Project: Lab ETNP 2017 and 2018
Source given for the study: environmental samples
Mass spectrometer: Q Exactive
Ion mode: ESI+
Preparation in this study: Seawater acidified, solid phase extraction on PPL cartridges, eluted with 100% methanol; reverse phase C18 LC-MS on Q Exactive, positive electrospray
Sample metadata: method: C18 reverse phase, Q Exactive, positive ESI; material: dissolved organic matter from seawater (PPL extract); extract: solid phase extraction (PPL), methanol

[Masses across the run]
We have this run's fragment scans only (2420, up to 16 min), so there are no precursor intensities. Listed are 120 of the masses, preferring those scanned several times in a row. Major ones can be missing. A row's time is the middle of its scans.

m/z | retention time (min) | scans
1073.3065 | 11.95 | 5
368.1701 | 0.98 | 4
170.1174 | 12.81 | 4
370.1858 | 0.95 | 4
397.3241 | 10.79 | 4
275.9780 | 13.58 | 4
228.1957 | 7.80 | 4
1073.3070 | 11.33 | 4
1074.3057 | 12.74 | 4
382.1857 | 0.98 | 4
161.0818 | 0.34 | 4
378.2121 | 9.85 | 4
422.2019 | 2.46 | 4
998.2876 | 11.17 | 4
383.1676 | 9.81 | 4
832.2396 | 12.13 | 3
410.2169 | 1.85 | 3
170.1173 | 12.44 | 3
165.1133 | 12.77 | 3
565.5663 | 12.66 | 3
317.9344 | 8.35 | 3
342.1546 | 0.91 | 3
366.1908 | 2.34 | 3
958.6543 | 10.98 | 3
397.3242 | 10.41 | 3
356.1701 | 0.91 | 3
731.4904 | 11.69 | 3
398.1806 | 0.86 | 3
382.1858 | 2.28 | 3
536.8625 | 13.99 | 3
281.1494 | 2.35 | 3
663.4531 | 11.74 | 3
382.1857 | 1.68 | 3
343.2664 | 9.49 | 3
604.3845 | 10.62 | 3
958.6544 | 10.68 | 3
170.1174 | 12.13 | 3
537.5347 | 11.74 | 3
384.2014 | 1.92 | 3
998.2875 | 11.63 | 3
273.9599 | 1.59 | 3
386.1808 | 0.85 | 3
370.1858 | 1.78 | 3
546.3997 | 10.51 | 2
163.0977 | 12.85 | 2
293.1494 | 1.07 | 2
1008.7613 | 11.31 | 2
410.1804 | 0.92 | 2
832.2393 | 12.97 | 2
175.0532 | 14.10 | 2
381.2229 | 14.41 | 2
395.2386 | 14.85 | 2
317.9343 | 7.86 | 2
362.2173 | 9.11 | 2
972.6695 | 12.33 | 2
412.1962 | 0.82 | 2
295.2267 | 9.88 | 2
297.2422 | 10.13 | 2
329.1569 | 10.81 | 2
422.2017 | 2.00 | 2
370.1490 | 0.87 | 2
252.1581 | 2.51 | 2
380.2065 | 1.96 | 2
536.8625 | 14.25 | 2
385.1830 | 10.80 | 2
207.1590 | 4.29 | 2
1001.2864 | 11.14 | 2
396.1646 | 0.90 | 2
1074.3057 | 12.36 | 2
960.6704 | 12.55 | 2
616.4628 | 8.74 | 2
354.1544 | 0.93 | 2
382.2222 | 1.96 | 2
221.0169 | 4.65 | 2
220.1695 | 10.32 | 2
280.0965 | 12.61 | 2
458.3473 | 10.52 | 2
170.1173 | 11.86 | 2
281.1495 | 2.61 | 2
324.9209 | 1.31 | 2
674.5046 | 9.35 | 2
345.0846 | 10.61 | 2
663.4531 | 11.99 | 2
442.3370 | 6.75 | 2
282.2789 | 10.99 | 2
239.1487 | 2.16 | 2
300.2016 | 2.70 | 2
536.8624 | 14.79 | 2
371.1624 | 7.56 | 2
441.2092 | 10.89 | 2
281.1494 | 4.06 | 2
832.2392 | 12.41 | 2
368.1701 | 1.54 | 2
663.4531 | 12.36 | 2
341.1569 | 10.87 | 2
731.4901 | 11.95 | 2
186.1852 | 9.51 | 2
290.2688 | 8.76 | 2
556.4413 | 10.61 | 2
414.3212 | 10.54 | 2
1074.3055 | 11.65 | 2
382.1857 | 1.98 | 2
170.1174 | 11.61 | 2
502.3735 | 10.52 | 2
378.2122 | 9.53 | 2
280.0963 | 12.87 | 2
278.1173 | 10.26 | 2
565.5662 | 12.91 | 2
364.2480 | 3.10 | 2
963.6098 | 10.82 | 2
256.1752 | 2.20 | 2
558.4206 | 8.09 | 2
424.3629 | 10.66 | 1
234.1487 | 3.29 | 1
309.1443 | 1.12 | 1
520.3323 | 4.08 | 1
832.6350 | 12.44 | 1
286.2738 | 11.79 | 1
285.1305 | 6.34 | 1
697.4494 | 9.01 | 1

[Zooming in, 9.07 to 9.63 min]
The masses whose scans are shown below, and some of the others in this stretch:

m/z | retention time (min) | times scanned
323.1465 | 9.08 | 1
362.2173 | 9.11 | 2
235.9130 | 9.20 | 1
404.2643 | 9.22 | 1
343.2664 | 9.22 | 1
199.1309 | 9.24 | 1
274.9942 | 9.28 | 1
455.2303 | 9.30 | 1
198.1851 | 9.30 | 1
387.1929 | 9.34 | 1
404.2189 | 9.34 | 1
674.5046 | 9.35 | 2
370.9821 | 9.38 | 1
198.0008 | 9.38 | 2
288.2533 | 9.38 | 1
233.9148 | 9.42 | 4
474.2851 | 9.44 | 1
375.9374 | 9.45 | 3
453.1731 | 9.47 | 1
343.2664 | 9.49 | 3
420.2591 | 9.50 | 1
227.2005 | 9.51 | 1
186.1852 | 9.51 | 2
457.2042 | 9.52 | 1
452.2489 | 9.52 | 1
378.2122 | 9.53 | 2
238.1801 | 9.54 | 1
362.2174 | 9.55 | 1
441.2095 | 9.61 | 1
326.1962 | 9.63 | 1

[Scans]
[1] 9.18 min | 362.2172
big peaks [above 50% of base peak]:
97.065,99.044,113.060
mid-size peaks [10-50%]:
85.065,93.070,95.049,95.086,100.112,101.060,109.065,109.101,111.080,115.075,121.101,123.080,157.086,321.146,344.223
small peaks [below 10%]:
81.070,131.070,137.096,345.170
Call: The ion is C17H32NO7+. Confidence 0.98.
Peak assignments:
- 81.070: C6H9+
- 85.065: C5H9O+
- 93.070: C7H9+
- 95.049: C6H7O+
- 95.086: C7H11+
- 97.065: C6H9O+
- 99.044: C5H7O2+
- 101.060: C5H9O2+
- 109.065: C7H9O+
- 109.101: C8H13+
- 111.080: C7H11O+
- 113.060: C6H9O2+
- 115.075: C6H11O2+
- 121.101: C9H13+
- 123.080: C8H11O+
- 131.070: C6H11O3+
- 137.096: C9H13O+
- 157.086: C8H13O3+

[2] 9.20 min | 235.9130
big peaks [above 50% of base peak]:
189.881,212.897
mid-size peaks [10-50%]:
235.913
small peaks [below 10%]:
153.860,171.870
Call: Reads as inorganic or metal-containing ion. Confidence 0.80.

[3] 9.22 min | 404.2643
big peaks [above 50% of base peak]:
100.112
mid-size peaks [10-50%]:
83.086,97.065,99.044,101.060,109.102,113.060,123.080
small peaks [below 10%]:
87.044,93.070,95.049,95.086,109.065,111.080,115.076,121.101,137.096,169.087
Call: Ion formula probably C20H38NO7+. A better scan would help confirm this. Confidence 0.83.
Peak assignments:
- 83.086: C6H11+
- 87.044: C4H7O2+
- 93.070: C7H9+
- 95.049: C6H7O+
- 95.086: C7H11+
- 97.065: C6H9O+
- 99.044: C5H7O2+
- 101.060: C5H9O2+
- 109.065: C7H9O+
- 109.102: C8H13+
- 111.080: C7H11O+
- 113.060: C6H9O2+
- 115.076: C6H11O2+
- 121.101: C9H13+
- 123.080: C8H11O+
- 137.096: C9H13O+
- 169.087: C9H13O3+

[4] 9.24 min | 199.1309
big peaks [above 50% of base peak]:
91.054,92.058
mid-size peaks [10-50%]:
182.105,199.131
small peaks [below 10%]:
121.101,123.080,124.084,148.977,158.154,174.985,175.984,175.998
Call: The ion is C14H16N+. What was isolated is the M+1 isotope of that ion.

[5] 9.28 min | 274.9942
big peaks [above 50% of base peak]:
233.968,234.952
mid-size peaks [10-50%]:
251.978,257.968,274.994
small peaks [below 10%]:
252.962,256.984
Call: Reads as inorganic or metal-containing ion. Confidence 0.80.

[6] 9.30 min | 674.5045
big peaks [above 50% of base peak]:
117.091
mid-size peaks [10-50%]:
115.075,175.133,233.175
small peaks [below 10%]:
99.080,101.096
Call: Likely PPG (11), CC(O)COC(C)COC(C)COC(C)COC(C)COC(C)COC(C)COC(C)COC(C)COC(C)COC(C)CO (C33H68O12, [M+NH4]+). Confidence 0.71. Likely class: Organooxygen compounds.
Peak assignments:
- 99.080: C6H11O+
- 101.096: C6H13O+
- 115.075: C6H11O2+
- 117.091: C6H13O2+
- 175.133: C9H19O3+
- 233.175: C12H25O4+
Candidates for C33H68O12 [M+NH4]+, with the chance of each:
- PPG (11), CC(O)COC(C)COC(C)COC(C)COC(C)COC(C)COC(C)COC(C)COC(C)COC(C)COC(C)CO, p=0.71
- other, p=0.29

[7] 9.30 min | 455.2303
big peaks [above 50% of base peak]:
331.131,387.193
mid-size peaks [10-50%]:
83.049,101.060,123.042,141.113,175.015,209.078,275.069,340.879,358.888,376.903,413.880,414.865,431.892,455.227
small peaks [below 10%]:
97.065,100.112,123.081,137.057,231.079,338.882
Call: Fragments with one fitting formula: 141.113 C6H13N4+, 123.081 C8H11O+, 101.060 C5H9O2+, 100.112 C6H14N+, 97.065 C6H9O+, 83.049 C5H7O+. No confident formula. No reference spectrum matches.

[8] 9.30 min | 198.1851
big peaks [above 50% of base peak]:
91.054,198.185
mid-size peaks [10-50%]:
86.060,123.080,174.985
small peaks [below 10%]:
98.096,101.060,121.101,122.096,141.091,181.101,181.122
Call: Ion formula probably C12H24NO+.

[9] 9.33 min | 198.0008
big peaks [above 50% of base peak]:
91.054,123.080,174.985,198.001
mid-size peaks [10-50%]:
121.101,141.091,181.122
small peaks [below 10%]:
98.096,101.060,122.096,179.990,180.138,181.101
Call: Reads as metal adduct ion. Confidence 0.51.

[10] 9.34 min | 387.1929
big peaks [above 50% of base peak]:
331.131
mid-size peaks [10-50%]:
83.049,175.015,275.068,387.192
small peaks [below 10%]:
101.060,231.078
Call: Precursor loses C4H8 to 331.131. Fragments with one fitting formula: 101.060 C5H9O2+, 83.049 C5H7O+. Candidate ion formulas, none certain: C24H28NaO3+, score 0.21. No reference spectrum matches.

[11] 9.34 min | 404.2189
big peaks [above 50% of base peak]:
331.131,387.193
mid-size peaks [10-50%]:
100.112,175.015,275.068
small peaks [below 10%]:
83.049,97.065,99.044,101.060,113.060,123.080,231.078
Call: Reads as metal adduct ion. Confidence 0.57.

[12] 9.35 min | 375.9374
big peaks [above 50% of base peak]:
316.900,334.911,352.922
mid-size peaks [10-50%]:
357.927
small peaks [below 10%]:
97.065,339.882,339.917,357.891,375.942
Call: Reads as inorganic or metal-containing ion. Confidence 0.80.

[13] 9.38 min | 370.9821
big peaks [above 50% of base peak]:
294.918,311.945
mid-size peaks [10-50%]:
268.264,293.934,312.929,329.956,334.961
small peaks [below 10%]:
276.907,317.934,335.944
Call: Reads as inorganic or metal-containing ion. Confidence 0.80.

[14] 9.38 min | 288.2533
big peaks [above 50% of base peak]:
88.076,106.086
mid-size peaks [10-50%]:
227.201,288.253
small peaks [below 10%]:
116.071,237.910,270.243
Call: Lauryl diethanolamide, C16H33NO3, [M+H]+, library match (level 2). SMILES CCCCCCCCCCCC(=O)N(CCO)CCO The spectrum does not place double bonds or branches.
Peak assignments:
- 88.076: C4H10NO+
- 106.086: C4H12NO2+ (C12H22O lost)
- 227.201: C14H27O2+ (C2H7NO lost)
- 270.243: C16H32NO2+ (H2O lost)
- 288.253: C16H34NO3+ precursor

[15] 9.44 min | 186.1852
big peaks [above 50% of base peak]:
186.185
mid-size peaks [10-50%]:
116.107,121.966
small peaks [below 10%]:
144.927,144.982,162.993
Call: Ion formula probably C11H24NO+. A better scan would help confirm this. Confidence 0.89.
Peak assignments:
- 116.107: C6H14NO+ (C5H10 lost)
- 186.185: C11H24NO+ precursor
Candidates for C11H23NO [M+H]+, with the chance of each:
- N,N-dimethylnonanamide, CCCCCCCCC(=O)N(C)C, p=0.05
- N-methyldecanamide, CCCCCCCCCC(=O)NC, p=0.05
- undecanamide, CCCCCCCCCCC(N)=O, p=0.04
- other, p=0.86

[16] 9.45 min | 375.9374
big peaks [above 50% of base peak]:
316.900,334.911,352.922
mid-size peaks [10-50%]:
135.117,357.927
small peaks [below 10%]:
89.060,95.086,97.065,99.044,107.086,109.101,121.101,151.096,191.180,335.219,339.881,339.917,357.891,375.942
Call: Reads as inorganic or metal-containing ion. Confidence 0.80.

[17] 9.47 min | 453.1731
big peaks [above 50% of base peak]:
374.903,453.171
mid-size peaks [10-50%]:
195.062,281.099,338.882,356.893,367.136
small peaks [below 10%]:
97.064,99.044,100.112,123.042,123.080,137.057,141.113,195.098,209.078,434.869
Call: The ion is C20H30NaO10+. A better scan would help confirm this.

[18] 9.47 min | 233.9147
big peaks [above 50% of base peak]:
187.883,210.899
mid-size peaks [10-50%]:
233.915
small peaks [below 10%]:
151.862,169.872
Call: Reads as inorganic or metal-containing ion. Confidence 0.80.

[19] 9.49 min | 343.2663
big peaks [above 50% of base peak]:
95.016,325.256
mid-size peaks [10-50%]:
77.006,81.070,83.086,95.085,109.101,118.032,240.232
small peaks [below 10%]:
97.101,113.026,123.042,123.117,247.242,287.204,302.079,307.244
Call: Likely formula C20H38O2S ([M+H]+, ion C20H39O2S+). Confidence 0.75.
Peak assignments:
- 77.006: C2H5OS+
- 81.070: C6H9+
- 83.086: C6H11+
- 95.016: C2H7O2S+
- 95.085: C7H11+
- 97.101: C7H13+
- 109.101: C8H13+
- 123.117: C9H15+
- 247.242: C18H31+
- 287.204: C16H31O2S+ (C4H8 lost)
- 307.244: C20H35S+ (2 H2O lost)
- 325.256: C20H37OS+ (H2O lost)
Candidates for C20H38O2S [M+H]+, with the chance of each:
- CCCCCC=CCC=CCCCCCCCCS(=O)CCO (in silico), p=0.18
- other, p=0.82

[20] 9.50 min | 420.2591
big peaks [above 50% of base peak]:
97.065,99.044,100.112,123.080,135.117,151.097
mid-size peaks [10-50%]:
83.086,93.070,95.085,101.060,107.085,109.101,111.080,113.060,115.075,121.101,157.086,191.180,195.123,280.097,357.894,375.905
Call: Ion formula probably C20H38NO8+. Confidence 0.79.
Peak assignments:
- 83.086: C6H11+
- 93.070: C7H9+
- 95.085: C7H11+
- 97.065: C6H9O+
- 99.044: C5H7O2+
- 101.060: C5H9O2+
- 107.085: C8H11+
- 109.101: C8H13+
- 111.080: C7H11O+
- 113.060: C6H9O2+
- 115.075: C6H11O2+
- 121.101: C9H13+
- 123.080: C8H11O+
- 135.117: C10H15+
- 151.097: C6H15O4+
- 157.086: C8H13O3+
- 191.180: C14H23+
- 195.123: C8H19O5+

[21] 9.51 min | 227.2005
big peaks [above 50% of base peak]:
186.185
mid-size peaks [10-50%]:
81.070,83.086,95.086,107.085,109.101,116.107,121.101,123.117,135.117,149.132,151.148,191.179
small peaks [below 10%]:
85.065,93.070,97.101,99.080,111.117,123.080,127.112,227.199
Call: Likely formula C14H26O2 ([M+H]+, ion C14H27O2+). Confidence 0.97.
Peak assignments:
- 81.070: C6H9+ (C8H18O2 lost)
- 83.086: C6H11+ (C8H16O2 lost)
- 85.065: C5H9O+ (C9H18O lost)
- 93.070: C7H9+
- 95.086: C7H11+ (C7H16O2 lost)
- 97.101: C7H13+ (C7H14O2 lost)
- 99.080: C6H11O+ (C8H16O lost)
- 107.085: C8H11+
- 109.101: C8H13+ (C6H14O2 lost)
- 111.117: C8H15+ (C6H12O2 lost)
- 121.101: C9H13+
- 123.080: C8H11O+
- 123.117: C9H15+ (C5H12O2 lost)
- 127.112: C8H15O+ (C6H12O lost)
- 149.132: C11H17+
- 151.148: C11H19+ (C3H8O2 lost)
- 191.179: C14H23+ (2 H2O lost)
- 227.199: C14H27O2+ precursor

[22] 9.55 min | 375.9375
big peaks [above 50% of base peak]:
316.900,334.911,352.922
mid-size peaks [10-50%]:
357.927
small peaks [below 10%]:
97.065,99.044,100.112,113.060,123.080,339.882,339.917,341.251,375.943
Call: Reads as inorganic or metal-containing ion. Confidence 0.80.

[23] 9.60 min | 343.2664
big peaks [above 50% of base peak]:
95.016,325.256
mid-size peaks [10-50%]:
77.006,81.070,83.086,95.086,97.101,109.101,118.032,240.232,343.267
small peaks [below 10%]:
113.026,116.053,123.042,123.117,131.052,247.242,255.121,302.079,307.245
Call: Likely formula C20H38O2S ([M+H]+, ion C20H39O2S+). Confidence 0.74.
Peak assignments:
- 77.006: C2H5OS+
- 81.070: C6H9+
- 83.086: C6H11+
- 95.016: C2H7O2S+
- 95.086: C7H11+
- 97.101: C7H13+
- 109.101: C8H13+
- 123.117: C9H15+
- 131.052: C6H11OS+
- 247.242: C18H31+
- 307.245: C20H35S+ (2 H2O lost)
- 325.256: C20H37OS+ (H2O lost)
- 343.267: C20H39O2S+ precursor
Candidates for C20H38O2S [M+H]+, with the chance of each:
- CCCCCC=CCC=CCCCCCCCCS(=O)CCO (in silico), p=0.18
- other, p=0.82

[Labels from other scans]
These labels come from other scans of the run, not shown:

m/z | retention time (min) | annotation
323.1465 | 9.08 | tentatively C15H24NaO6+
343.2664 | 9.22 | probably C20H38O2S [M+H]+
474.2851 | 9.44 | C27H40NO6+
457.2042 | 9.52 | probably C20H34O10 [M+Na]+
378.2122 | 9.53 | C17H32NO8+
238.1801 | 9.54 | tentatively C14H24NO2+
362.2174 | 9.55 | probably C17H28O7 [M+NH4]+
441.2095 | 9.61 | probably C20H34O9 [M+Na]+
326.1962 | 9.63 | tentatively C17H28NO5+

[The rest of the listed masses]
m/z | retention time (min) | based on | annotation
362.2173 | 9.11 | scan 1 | C17H32NO7+
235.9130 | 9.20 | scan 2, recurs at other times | probably an inorganic or metal-containing ion (perhaps background, or a peak's tail)
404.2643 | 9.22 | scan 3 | tentatively C20H38NO7+
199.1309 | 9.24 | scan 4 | perhaps an isotope peak of C14H16N+
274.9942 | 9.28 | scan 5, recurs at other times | probably an inorganic or metal-containing ion (perhaps background, or a peak's tail)
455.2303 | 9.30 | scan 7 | no label
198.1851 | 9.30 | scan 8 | tentatively C12H24NO+
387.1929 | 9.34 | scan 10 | no label
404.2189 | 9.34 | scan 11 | probably a metal adduct ion
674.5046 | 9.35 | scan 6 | likely PPG (11), C33H68O12 [M+NH4]+, usually a lab contaminant
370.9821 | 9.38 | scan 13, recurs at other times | probably an inorganic or metal-containing ion (perhaps background, or a peak's tail)
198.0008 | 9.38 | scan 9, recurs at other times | probably a metal adduct ion (perhaps background, or a peak's tail)
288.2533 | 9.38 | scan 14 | putatively Lauryl diethanolamide or an isomer, C16H33NO3 [M+H]+, usually a lab contaminant
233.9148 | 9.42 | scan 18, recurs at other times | probably an inorganic or metal-containing ion (perhaps background, or a peak's tail)
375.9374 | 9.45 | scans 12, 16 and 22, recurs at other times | probably an inorganic or metal-containing ion (perhaps background, or a peak's tail)
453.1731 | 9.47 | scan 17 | probably C20H30NaO10+
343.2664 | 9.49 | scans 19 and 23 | probably C20H38O2S [M+H]+
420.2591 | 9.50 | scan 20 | tentatively C20H38NO8+
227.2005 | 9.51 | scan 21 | probably C14H26O2 [M+H]+
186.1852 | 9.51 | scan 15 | tentatively C11H24NO+
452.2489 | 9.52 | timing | probably [M+NH4]+ of the molecule that gives 457.2042 (C20H34O10)

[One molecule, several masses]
- At 9.52 min, 2 masses probably come from one molecule, C20H34O10: 457.2042 [M+Na]+ and 452.2489 [M+NH4]+.